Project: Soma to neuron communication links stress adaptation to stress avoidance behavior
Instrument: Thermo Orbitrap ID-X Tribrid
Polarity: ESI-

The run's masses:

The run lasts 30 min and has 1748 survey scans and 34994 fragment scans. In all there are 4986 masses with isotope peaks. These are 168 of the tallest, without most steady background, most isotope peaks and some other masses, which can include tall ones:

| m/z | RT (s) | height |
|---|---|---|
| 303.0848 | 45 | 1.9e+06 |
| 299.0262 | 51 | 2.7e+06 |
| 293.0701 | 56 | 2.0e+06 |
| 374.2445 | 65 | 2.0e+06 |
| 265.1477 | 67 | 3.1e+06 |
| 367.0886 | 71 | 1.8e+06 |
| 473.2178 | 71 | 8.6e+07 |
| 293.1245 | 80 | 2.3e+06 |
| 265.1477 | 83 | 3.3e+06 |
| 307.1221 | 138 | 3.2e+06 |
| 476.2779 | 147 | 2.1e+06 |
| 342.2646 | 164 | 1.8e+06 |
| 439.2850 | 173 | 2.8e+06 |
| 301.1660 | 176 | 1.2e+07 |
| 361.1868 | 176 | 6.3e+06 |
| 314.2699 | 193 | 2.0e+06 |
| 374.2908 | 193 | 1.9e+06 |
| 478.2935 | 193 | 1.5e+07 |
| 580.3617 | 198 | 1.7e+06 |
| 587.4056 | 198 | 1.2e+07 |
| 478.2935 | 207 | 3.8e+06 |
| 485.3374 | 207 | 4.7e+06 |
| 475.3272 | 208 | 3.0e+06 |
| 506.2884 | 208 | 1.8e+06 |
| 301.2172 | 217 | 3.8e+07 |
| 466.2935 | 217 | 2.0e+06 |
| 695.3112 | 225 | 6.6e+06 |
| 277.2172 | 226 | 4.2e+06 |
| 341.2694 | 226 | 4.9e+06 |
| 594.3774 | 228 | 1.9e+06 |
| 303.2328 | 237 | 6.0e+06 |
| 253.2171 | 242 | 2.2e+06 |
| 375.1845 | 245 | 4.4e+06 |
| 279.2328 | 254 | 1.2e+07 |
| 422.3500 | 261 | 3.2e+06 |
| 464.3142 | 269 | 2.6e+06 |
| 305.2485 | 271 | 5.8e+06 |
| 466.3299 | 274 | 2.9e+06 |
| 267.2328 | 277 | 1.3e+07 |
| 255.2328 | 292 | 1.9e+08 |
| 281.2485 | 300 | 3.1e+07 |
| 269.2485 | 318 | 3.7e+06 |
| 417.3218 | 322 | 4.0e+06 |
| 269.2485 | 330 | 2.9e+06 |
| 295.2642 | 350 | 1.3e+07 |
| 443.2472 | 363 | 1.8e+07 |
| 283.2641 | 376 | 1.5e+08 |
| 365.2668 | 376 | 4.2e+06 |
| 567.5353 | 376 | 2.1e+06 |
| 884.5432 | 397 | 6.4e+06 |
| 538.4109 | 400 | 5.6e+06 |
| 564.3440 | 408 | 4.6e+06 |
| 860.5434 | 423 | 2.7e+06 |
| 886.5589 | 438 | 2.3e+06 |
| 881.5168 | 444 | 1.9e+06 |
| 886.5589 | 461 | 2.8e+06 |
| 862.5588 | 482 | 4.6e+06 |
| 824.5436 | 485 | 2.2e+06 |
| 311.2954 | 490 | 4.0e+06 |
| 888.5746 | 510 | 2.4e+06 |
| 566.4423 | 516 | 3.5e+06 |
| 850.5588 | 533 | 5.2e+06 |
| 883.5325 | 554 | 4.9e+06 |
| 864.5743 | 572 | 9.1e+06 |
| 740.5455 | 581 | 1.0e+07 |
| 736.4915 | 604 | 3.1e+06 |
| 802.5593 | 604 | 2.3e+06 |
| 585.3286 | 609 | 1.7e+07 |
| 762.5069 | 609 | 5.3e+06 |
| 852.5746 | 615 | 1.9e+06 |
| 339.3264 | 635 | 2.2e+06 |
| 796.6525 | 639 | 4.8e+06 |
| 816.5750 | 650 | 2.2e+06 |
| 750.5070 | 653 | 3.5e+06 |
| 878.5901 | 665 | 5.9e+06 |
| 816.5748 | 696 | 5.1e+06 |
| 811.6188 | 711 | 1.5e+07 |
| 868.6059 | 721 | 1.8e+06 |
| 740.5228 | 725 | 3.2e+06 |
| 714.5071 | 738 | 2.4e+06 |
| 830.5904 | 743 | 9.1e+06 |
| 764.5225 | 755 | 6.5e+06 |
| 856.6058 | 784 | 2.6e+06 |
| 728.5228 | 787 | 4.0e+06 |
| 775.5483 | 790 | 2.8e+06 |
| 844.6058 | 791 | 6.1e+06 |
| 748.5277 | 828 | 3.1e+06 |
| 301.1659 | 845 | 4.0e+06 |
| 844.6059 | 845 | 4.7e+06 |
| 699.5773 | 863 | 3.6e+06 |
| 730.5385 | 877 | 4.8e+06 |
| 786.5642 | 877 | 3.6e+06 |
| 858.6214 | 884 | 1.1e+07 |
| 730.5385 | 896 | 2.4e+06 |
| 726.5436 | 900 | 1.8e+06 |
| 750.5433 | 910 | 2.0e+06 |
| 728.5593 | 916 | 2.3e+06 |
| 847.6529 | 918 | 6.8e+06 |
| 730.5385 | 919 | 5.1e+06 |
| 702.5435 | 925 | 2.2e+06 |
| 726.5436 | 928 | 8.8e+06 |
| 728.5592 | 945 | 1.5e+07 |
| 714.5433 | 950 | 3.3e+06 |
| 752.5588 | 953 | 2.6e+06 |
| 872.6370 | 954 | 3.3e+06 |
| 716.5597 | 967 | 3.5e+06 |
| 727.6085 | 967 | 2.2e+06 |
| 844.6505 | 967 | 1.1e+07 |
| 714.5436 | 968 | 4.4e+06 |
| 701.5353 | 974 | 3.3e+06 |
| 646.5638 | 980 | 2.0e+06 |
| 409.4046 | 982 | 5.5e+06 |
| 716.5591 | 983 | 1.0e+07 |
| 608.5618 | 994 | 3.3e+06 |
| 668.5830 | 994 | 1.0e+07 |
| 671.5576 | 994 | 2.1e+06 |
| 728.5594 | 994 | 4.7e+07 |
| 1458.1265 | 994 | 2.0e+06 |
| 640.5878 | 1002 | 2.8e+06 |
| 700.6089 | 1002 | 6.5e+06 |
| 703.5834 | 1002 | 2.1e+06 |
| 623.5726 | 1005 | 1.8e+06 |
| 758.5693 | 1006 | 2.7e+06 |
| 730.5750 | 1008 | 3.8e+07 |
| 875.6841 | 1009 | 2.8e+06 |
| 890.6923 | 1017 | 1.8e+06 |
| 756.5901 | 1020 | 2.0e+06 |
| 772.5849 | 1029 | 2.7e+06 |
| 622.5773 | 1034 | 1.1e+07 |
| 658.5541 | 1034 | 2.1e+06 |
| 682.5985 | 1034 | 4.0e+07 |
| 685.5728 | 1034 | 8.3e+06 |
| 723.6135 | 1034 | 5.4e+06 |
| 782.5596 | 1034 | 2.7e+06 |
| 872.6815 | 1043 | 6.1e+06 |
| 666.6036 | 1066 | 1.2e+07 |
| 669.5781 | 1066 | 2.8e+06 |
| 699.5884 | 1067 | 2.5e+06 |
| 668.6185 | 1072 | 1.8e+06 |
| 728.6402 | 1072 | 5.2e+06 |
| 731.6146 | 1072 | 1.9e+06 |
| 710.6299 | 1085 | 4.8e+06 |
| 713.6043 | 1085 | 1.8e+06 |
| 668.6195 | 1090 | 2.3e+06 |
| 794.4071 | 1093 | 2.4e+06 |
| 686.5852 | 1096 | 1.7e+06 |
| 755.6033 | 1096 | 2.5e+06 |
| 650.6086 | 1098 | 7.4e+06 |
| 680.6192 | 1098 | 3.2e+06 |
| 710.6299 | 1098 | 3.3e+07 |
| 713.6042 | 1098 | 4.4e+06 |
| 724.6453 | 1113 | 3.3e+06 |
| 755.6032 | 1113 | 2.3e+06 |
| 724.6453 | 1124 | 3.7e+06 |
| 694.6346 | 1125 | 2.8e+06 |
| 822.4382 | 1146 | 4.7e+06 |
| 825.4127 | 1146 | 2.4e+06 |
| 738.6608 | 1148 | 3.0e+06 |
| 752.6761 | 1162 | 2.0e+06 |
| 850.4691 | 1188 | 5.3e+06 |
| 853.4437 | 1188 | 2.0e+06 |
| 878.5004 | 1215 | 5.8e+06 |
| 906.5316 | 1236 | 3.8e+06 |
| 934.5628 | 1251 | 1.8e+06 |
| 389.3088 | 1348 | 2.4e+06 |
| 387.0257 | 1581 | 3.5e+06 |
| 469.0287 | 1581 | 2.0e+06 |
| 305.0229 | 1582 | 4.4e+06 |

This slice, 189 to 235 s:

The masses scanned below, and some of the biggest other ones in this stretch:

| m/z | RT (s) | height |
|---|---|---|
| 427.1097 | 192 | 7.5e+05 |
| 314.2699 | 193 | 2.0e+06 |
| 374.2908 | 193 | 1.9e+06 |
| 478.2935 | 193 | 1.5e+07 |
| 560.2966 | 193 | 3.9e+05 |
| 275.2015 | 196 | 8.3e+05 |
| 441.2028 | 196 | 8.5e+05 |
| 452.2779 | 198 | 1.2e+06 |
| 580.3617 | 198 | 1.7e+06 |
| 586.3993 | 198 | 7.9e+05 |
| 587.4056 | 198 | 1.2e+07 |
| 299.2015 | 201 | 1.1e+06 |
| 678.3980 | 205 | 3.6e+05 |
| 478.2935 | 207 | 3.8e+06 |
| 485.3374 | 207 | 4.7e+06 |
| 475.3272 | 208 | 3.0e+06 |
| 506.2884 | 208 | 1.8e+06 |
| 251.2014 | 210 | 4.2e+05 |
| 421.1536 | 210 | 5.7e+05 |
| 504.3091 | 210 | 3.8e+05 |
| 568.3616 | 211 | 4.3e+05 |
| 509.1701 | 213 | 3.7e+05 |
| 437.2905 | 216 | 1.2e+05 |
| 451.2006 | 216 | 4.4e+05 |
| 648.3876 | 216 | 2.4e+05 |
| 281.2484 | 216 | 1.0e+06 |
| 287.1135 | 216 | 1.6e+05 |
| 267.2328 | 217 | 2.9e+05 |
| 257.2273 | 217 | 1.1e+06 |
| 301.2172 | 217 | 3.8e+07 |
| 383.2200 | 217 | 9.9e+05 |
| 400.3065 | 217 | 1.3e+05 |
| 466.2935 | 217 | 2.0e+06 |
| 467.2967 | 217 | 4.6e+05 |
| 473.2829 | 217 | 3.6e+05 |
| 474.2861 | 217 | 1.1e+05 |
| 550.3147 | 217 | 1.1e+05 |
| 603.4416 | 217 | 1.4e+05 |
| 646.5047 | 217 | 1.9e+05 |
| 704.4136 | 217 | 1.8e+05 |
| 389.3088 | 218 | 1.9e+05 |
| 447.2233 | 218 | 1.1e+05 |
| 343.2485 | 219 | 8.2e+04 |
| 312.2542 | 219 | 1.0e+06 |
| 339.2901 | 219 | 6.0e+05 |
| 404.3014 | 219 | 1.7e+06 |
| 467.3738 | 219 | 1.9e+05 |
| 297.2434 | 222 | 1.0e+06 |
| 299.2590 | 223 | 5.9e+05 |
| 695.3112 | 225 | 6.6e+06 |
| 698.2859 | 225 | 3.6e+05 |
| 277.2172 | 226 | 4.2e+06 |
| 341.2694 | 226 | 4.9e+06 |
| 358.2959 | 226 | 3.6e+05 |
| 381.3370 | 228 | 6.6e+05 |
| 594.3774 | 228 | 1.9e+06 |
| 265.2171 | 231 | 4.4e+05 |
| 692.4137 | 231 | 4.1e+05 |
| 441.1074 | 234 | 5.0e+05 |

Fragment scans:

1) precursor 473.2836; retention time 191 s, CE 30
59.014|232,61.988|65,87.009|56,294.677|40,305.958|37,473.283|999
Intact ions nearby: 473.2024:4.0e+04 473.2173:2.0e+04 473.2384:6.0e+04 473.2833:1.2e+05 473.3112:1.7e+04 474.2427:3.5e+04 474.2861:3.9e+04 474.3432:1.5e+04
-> Candidate ion formulas, none certain: C27H41N2O3S- 0.56. If C27H41N2O3S-: fragment formulas: 87.009 C3H3O3-, 59.014 C2H3O2-. The spectrum may be mixed.

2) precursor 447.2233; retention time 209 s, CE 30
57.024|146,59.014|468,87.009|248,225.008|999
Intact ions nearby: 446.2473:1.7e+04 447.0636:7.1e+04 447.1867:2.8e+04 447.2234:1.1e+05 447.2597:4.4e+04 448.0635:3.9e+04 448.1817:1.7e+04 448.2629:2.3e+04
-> Tentative composition C21H35O10-. This scan alone may not settle the call. Much of the strong signal is not assigned to this ion. The spectrum may be mixed.

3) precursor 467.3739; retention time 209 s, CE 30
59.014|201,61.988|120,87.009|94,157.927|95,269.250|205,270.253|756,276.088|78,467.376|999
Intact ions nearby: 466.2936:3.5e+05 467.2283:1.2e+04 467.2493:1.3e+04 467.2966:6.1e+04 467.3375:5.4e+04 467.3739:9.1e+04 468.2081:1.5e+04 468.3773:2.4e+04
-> Unknown. The spectrum may be mixed.

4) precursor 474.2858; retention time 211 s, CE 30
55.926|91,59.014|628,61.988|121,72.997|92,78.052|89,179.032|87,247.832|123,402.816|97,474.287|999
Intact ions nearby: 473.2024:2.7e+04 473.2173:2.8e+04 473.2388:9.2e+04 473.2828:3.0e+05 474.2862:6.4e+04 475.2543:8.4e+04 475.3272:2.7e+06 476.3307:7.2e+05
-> Not annotated.

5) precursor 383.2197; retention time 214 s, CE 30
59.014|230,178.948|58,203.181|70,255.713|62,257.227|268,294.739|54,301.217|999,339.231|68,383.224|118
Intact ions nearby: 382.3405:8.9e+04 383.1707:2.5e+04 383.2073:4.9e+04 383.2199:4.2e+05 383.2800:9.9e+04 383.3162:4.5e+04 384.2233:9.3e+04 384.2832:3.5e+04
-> Tentative composition C24H31O4-. Confidence 0.71.
Peaks: 59.014 C2H3O2- | 203.181 C15H23- (C9H8O4 lost) | 301.217 C20H29O2- (C4H2O2 lost) | 383.224 precursor

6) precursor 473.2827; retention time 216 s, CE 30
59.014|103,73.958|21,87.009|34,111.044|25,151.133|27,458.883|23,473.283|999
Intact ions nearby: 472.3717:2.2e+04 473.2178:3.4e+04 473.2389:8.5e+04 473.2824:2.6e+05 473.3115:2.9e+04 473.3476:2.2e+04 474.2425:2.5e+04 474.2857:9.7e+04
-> Unknown.

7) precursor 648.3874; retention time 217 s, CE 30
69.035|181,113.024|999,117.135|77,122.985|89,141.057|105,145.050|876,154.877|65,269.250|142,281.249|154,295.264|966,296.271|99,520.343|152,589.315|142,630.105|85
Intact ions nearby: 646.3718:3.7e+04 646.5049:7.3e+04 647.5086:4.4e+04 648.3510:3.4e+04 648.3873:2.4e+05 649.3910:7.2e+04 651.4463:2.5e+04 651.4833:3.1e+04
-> A weak lead: PC 24:2;O2, C32H60NO10P, [M-H]-. Confidence 0.96.
Peaks: 69.035 C4H5O- | 113.024 C5H5O3- | 122.985 C2H4O4P- | 141.057 C7H9O3- | 145.050 C6H9O4- | 281.249 C18H33O2- | 295.264 C19H35O2- | 589.315 C29H50O10P- (C3H9N lost)

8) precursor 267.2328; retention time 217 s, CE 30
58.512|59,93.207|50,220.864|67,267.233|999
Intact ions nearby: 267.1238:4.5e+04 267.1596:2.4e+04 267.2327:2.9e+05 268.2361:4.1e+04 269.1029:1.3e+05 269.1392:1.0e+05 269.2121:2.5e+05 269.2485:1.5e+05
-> Tentative composition C17H31O2-. This scan alone may not settle the call.

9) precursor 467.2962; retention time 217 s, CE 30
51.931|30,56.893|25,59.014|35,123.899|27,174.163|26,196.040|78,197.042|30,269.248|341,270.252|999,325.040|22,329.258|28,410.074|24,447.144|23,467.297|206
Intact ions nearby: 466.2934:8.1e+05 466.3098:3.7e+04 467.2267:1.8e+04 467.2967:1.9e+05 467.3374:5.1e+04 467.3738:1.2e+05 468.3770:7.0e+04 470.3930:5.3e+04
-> Composition C22H45NO7P-; not identified further. The selected precursor is its M+1 isotope peak.

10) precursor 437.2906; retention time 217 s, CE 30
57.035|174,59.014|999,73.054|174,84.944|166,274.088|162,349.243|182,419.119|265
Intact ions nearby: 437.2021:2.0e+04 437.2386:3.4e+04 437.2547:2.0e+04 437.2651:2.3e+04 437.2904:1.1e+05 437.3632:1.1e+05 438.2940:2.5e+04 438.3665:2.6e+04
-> Tentative composition C25H41O6-. This scan alone may not settle the call. Confidence 0.77. The spectrum may be mixed.
Peaks: 57.035 C3H5O- | 59.014 C2H3O2-

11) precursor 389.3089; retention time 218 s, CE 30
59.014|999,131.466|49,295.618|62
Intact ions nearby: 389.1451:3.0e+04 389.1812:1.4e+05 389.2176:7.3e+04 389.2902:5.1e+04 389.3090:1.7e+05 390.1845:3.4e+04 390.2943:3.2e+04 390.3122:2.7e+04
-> Composition C21H42NO5-; not identified further. The selected precursor is its M+1 isotope peak. Confidence 0.95. The spectrum may be mixed.

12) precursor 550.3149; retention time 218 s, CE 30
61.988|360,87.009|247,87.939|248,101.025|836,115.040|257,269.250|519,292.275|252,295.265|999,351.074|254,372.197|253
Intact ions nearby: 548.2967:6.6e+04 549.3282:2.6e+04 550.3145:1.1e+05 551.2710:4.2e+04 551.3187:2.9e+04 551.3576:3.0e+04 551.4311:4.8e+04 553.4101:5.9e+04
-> Tentative composition C26H49NO9P-. Another ion of the same compound would help confirm this. Confidence 0.87.
Peaks: 87.009 C3H3O3- | 101.025 C4H5O3- | 115.040 C5H7O3- | 295.265 C19H35O2-

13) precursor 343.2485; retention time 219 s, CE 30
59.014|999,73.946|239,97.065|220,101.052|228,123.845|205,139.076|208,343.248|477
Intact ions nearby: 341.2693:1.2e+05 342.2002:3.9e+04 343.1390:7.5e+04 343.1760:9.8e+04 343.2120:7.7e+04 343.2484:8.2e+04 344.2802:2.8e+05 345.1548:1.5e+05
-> Composition C19H35O5-; not identified further. Confidence 0.94.
Peaks: 59.014 C2H3O2- | 97.065 C6H9O- | 139.076 C8H11O2- | 343.248 precursor

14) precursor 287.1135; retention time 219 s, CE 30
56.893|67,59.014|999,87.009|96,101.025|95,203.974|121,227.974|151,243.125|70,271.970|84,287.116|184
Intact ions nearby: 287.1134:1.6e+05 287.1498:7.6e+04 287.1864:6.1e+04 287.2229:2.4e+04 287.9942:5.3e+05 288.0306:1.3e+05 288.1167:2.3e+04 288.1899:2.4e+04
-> Tentative composition C13H19O7-. Confidence 0.56.
Peaks: 59.014 C2H3O2- | 87.009 C3H3O3- | 101.025 C4H5O3- (C9H14O4 lost) | 287.116 precursor

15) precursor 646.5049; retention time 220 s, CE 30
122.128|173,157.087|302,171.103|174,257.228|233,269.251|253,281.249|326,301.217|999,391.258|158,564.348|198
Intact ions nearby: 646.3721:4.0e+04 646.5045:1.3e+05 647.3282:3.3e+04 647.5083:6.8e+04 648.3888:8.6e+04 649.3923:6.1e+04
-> Candidate ion formulas, none certain: C39H68NO6- 0.86. If C39H68NO6-: fragments: 301.217 C20H29O2-, 281.249 C18H33O2-, 257.228 C19H29-, 171.103 C9H15O3-, 157.087 C8H13O3-.

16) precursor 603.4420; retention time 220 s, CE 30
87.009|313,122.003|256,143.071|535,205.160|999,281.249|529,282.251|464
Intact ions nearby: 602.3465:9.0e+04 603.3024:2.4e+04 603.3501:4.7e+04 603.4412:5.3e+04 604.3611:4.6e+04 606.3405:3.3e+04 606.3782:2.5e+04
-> Tentative composition C40H59O4-. This scan alone may not settle the call. Confidence 0.85. The spectrum may be mixed.
Peaks: 87.009 C3H3O3- | 143.071 C7H11O3- | 205.160 C14H21O- | 281.249 C18H33O2-

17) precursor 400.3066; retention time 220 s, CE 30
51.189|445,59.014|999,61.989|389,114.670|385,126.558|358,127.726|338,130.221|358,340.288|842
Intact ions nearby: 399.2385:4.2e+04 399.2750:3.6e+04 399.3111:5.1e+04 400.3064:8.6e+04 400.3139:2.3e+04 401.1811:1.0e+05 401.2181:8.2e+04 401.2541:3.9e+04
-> Composition C22H42NO5-; not identified further.

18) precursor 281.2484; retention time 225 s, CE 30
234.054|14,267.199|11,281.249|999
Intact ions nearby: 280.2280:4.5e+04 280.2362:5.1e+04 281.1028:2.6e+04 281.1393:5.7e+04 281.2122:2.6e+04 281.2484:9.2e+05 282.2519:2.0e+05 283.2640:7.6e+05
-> Composition C18H33O2-; not identified further. This scan alone may not settle the call.

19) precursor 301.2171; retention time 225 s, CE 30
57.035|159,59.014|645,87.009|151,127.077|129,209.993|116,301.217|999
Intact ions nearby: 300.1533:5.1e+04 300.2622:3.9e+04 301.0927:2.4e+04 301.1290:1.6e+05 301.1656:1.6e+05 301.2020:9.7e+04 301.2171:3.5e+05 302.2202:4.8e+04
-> C20H29O2-; most likely C20H30O2 as [M-H]-. No structure assigned. Confidence 0.73. The spectrum may be mixed.
Peaks: 57.035 C3H5O- | 59.014 C2H3O2- | 127.077 C7H11O2- (C13H18 lost) | 301.217 precursor

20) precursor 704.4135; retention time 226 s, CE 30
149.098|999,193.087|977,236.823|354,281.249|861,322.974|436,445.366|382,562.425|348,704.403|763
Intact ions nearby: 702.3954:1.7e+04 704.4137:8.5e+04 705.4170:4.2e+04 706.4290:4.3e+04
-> Tentative composition C35H63NO11P-.
Peaks: 149.098 C10H13O- | 193.087 C11H13O3- | 281.249 C18H33O2-

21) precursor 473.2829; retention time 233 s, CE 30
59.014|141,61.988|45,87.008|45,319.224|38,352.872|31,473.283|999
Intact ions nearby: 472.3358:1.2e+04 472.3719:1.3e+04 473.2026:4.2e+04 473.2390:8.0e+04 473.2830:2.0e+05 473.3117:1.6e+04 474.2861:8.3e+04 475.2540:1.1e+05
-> Unknown.

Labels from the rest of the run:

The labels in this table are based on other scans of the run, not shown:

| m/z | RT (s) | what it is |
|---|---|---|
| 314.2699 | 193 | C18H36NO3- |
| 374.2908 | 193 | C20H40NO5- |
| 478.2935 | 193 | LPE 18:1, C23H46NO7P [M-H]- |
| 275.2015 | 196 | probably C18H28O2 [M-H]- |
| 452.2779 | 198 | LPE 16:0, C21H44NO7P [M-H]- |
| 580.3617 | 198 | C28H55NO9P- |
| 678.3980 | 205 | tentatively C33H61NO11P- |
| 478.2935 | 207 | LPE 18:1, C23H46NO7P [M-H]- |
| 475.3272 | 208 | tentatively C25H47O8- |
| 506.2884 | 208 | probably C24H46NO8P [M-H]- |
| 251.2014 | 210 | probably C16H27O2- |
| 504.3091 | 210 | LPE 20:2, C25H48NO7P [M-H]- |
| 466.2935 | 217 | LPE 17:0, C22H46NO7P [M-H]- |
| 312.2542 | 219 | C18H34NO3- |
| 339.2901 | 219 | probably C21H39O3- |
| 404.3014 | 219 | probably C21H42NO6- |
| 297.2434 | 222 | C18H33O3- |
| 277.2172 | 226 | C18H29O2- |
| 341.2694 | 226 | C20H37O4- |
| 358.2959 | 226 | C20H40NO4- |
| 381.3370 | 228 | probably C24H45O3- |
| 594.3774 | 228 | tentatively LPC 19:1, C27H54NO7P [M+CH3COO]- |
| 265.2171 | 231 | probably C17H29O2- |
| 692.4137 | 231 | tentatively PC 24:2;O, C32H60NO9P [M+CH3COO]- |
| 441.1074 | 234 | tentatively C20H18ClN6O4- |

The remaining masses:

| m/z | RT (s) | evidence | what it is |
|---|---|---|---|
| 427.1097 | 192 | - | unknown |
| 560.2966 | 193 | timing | probably [M-H+CH3COONa]- of the molecule that gives 478.2935 (LPE 18:1) |
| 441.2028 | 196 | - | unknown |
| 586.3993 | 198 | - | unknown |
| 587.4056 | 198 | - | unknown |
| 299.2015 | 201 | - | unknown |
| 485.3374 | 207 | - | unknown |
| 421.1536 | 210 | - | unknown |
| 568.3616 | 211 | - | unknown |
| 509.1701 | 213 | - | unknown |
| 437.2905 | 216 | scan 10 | tentatively C25H41O6- (the spectrum may be mixed) |
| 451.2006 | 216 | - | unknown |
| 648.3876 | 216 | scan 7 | tentatively PC 24:2;O2, C32H60NO10P [M-H]- |
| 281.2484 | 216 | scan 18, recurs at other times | probably C18H33O2- (perhaps background, or a peak's tail) |
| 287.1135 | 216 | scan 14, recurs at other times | tentatively C13H19O7- (perhaps background, or a peak's tail) |
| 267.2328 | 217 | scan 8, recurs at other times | tentatively C17H31O2- (perhaps background, or a peak's tail) |
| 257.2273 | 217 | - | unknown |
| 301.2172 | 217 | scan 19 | probably C20H30O2 [M-H]- (the spectrum may be mixed) |
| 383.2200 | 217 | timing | probably [M-H+CH3COONa]- of the molecule that gives 301.2172 (C20H30O2) |
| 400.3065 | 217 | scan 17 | probably C22H42NO5- |
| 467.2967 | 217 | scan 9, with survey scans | probably an isotope peak of 466.2935 |
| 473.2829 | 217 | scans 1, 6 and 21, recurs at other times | unknown (perhaps background, or a peak's tail) |
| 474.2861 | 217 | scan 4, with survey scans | probably an isotope peak of 473.2829 |
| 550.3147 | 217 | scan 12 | tentatively C26H49NO9P- |
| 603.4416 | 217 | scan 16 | tentatively C40H59O4- (the spectrum may be mixed) |
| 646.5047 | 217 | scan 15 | unknown |
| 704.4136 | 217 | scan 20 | tentatively C35H63NO11P- |
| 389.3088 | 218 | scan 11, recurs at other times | perhaps an isotope peak of C21H42NO5- (perhaps background, or a peak's tail) |
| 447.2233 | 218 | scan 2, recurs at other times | tentatively C21H35O10- (the spectrum may be mixed) (perhaps background, or a peak's tail) |
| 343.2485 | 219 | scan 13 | C19H35O5- |
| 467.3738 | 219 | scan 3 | unknown |
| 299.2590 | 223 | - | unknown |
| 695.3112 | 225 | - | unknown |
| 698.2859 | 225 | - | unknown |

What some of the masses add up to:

- At 193 s, 2 masses probably come from one molecule, LPE 18:1 (C23H46NO7P): 478.2935 [M-H]- and 560.2966 [M-H+CH3COONa]-.
- At 217 s, 2 masses probably come from one molecule, C20H30O2: 301.2172 [M-H]- and 383.2200 [M-H+CH3COONa]-.